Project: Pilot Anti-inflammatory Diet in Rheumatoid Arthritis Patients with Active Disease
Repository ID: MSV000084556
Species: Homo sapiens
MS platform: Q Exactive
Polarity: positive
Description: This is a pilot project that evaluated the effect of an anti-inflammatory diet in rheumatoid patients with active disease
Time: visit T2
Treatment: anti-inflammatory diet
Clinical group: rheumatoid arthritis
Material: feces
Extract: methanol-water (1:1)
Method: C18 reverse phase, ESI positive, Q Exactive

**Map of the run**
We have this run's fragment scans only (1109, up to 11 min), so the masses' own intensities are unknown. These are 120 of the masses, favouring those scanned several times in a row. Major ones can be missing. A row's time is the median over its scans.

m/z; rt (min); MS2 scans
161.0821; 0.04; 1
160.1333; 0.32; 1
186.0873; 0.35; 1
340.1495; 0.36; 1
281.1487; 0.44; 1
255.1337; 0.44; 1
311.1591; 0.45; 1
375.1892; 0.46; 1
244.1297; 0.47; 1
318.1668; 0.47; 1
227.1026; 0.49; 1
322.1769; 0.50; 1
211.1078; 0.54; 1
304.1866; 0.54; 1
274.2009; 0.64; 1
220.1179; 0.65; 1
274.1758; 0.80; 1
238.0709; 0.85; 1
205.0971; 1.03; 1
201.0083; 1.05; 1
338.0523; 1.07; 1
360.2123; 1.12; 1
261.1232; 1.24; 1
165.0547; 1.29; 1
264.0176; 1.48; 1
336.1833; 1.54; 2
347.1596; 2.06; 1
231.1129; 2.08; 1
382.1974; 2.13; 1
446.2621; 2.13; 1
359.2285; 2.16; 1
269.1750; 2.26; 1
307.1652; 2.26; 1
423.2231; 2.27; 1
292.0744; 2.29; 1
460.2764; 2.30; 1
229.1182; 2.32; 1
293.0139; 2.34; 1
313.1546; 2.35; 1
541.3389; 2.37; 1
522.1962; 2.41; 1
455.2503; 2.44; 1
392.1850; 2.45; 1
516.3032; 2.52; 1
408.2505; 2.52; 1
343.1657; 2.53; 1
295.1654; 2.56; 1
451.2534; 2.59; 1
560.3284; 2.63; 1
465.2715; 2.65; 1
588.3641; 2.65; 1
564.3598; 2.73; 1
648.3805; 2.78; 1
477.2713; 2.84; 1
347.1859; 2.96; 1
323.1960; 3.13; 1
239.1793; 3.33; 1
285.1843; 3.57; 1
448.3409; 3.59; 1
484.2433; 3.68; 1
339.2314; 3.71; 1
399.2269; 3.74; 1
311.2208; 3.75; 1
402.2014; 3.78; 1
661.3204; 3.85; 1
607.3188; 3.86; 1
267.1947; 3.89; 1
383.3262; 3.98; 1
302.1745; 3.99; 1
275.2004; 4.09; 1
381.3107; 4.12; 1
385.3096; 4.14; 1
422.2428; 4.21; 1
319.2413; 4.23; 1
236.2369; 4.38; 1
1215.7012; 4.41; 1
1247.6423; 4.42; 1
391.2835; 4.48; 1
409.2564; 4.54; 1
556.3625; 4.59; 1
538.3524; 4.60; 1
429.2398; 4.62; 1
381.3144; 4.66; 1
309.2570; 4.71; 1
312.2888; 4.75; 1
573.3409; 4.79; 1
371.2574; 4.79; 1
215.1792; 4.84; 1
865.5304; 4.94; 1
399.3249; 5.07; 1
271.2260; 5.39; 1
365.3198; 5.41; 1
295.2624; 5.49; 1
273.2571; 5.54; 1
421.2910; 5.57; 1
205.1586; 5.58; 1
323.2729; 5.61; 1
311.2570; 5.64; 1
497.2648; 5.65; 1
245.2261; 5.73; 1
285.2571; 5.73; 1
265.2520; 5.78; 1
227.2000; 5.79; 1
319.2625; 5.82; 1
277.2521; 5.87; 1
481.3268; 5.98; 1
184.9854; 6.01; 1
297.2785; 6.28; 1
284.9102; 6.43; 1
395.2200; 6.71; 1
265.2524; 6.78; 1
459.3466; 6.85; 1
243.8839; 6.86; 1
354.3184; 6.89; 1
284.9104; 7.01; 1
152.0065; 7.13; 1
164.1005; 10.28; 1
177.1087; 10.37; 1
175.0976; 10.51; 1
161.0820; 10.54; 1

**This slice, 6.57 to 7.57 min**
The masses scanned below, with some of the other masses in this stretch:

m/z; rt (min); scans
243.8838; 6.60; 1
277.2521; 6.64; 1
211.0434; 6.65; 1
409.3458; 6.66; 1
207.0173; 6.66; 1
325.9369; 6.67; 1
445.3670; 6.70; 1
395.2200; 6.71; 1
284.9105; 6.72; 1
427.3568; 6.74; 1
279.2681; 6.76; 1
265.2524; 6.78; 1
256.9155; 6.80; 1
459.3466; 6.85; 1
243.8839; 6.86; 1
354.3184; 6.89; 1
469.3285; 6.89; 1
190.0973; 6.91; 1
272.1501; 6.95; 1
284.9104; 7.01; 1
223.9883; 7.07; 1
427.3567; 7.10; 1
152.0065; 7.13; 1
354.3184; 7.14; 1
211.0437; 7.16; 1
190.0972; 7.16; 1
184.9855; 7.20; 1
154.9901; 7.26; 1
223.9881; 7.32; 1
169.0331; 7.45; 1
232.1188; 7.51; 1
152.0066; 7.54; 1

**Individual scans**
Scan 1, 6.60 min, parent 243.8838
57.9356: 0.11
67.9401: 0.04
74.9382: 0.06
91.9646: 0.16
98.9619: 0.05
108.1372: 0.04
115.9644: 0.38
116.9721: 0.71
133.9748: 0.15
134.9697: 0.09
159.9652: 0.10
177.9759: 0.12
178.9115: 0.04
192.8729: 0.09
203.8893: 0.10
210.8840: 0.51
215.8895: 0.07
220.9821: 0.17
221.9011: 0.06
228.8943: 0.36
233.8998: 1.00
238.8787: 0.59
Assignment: Reads as inorganic or metal-containing ion. Estimated probability 0.80.

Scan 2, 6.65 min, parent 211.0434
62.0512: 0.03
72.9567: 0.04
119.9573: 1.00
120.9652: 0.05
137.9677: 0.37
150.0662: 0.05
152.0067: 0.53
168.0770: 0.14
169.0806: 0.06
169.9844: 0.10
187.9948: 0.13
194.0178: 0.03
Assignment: Candidate ion formulas, none certain: C6H16BrN2O+, score 0.12.

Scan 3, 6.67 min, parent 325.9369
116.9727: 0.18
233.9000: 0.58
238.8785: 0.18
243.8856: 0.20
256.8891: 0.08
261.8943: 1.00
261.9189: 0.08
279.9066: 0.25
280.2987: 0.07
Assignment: Reads as inorganic or metal-containing ion. Estimated probability 0.80.

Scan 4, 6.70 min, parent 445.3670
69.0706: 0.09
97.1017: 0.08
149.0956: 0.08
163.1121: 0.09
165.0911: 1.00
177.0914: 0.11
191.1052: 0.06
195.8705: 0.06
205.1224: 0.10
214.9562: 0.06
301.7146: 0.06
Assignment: Likely formula C29H48O3 ([M+H]+, ion C29H49O3+). Estimated probability 0.73. Class: Prenol lipids.
Peak formulas, by exact mass: 205.1224: C13H17O2+; 177.0914: C11H13O2+; 165.0911: C10H13O2+; 163.1121: C11H15O+; 149.0956: C10H13O+; 97.1017: C7H13+; 69.0706: C5H9+
Chance of each structure for C29H48O3 [M+H]+: Cc1c(C)c2c(c(C)c1O)CC(=O)C(C)(CCCC(C)CCCC(C)CCCC(C)C)O2, p=0.13; Cc1c(C)c2c(c(C)c1O)CCC(C)(CCCC(C)CCCC(C)CCCC1(C)CO1)O2 (in silico), p=0.03; other, p=0.84

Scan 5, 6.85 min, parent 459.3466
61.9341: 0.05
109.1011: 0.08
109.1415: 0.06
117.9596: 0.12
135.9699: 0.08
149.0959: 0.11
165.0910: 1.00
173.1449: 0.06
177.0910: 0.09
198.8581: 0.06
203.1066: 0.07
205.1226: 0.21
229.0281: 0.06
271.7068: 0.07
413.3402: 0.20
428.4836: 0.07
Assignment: Composition C29H47O4+; not identified further. Estimated probability 0.93. Class: Prenol lipids. This scan alone may not settle the call.
Peak formulas, by exact mass: 413.3402: C28H45O2+ (CH2O2 lost); 205.1226: C13H17O2+; 203.1066: C13H15O2+; 177.0910: C11H13O2+; 165.0910: C10H13O2+; 149.0959: C10H13O+; 109.1011: C8H13+
Chance of each structure for C29H46O4 [M+H]+: CC(=CCCC(C)CCCC(C)CCCC1(C)CCc2c(C)c(O)c(C)c(C)c2O1)C(=O)O (in silico), p=0.12; Cc1c(C)c2c(c(C=O)c1O)CCC(C)(C(=O)CCC(C)CCCC(C)CCCC(C)C)O2, p=0.08; other, p=0.80

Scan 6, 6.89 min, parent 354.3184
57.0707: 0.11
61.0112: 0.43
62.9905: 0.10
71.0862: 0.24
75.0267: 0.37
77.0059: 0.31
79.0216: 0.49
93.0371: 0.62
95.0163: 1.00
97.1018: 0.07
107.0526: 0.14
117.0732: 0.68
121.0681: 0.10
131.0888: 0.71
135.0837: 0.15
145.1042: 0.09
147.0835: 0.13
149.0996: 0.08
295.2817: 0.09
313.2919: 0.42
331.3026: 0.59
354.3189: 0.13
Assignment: Fragments with one fitting formula: 97.1018 C7H13+, 71.0862 C5H11+, 57.0707 C4H9+.

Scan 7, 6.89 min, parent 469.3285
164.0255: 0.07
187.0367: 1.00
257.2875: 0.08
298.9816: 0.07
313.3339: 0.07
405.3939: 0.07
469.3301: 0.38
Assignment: Ion formula probably C28H46NaO4+. Estimated probability 0.62.
Peak formulas, by exact mass: 469.3301: precursor; 187.0367: C9H8NaO3+

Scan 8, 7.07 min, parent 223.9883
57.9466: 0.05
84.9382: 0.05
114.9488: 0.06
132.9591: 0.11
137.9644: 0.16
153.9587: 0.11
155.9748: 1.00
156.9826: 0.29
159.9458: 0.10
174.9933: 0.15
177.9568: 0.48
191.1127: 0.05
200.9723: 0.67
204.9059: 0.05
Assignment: Reads as inorganic or metal-containing ion. Estimated probability 0.80.

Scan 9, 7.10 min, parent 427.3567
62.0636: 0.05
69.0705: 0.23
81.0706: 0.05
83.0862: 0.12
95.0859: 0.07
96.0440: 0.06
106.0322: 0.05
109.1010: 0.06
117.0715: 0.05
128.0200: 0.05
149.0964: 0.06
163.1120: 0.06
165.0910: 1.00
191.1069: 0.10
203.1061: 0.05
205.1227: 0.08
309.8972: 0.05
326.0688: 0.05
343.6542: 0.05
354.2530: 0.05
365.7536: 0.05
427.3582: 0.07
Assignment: Likely formula C29H46O2 ([M+H]+, ion C29H47O2+). Estimated probability 0.82. Class: Prenol lipids.
Peak formulas, by exact mass: 427.3582: precursor; 205.1227: C13H17O2+; 203.1061: C13H15O2+; 191.1069: C12H15O2+; 165.0910: C10H13O2+; 163.1120: C11H15O+; 149.0964: C10H13O+; 109.1010: C8H13+; 95.0859: C7H11+; 83.0862: C6H11+; 81.0706: C6H9+; 69.0705: C5H9+
Chance of each structure for C29H46O2 [M+H]+: CC(C)=CCCC(C)=CCCC(C)CCCC1(C)CCc2c(C)c(O)c(C)c(C)c2O1, p=0.49; other, p=0.51

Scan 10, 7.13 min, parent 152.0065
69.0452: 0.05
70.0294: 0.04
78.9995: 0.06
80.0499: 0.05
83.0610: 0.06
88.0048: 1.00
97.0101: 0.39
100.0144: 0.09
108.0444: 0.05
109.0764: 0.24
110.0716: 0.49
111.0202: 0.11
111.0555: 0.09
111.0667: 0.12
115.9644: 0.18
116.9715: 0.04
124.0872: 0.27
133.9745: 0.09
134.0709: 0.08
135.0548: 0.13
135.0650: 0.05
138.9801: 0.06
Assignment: Ion formula probably C3H3N3NaO3+. This ion alone may not settle the call. Much of the strong signal is not assigned to this ion.

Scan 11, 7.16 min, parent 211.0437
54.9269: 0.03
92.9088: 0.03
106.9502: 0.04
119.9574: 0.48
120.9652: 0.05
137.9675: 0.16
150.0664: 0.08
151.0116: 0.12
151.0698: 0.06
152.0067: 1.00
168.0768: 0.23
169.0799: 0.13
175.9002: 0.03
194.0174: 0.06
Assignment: Candidate ion formulas, none certain: C6H16BrN2O+, score 0.17.

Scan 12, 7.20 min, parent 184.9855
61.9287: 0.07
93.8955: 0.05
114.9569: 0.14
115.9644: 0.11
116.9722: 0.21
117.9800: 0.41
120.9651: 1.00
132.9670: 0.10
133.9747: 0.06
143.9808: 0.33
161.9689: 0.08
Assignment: Reads as inorganic or metal-containing ion. This scan alone may not settle the call. Estimated probability 0.78.

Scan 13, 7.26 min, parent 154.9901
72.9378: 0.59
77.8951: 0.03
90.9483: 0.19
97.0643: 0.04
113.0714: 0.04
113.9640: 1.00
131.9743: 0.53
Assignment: Reads as inorganic or metal-containing ion. Estimated probability 0.80.

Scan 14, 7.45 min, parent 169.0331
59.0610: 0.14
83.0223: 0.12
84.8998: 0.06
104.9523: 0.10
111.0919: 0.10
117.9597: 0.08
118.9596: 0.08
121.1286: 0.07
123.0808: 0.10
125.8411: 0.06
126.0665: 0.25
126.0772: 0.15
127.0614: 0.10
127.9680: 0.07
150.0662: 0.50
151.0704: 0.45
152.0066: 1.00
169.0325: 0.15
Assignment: [M+Na]+ of C3H6N4O3, probably Triuret, NC(=O)NC(=O)NC(N)=O.

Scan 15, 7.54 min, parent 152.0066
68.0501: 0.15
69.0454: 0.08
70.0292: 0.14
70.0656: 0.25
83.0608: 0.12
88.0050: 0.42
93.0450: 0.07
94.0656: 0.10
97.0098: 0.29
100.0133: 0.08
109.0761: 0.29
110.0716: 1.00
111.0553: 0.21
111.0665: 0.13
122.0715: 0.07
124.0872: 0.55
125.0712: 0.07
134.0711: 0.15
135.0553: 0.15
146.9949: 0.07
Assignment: Ion formula probably C3H3N3NaO3+. This ion alone may not settle the call.

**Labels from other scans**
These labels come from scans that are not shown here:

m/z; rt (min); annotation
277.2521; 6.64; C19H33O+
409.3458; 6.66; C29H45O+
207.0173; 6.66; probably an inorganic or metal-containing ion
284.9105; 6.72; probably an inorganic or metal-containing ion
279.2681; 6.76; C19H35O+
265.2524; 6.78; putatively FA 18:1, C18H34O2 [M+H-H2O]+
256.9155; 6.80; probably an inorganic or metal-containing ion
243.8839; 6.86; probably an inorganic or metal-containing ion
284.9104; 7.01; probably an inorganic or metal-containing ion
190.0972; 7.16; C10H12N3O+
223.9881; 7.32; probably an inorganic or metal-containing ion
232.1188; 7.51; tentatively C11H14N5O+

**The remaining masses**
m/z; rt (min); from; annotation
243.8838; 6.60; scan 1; probably an inorganic or metal-containing ion
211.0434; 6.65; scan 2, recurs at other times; unlabelled (perhaps background, or a peak's tail)
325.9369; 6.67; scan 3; probably an inorganic or metal-containing ion
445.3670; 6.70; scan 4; probably C29H48O3 [M+H]+
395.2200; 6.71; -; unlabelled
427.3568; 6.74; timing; probably [M+H-H2O]+ of the molecule that gives 445.3670 (C29H48O3)
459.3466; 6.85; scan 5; probably C29H47O4+
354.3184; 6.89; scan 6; unlabelled
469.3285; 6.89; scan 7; tentatively C28H46NaO4+
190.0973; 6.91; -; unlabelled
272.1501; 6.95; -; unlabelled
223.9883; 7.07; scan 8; probably an inorganic or metal-containing ion
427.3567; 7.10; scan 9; probably C29H46O2 [M+H]+
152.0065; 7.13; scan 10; tentatively C3H3N3NaO3+ (the spectrum may be mixed)
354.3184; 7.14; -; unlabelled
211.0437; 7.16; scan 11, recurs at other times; unlabelled (perhaps background, or a peak's tail)
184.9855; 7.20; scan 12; probably an inorganic or metal-containing ion
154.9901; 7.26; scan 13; probably an inorganic or metal-containing ion
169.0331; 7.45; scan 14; likely Triuret, C3H6N4O3 [M+Na]+
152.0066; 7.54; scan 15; tentatively C3H3N3NaO3+

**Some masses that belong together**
- At 6.70 min, 2 masses probably come from one molecule, C29H48O3: 445.3670 [M+H]+ and 427.3568 [M+H-H2O]+.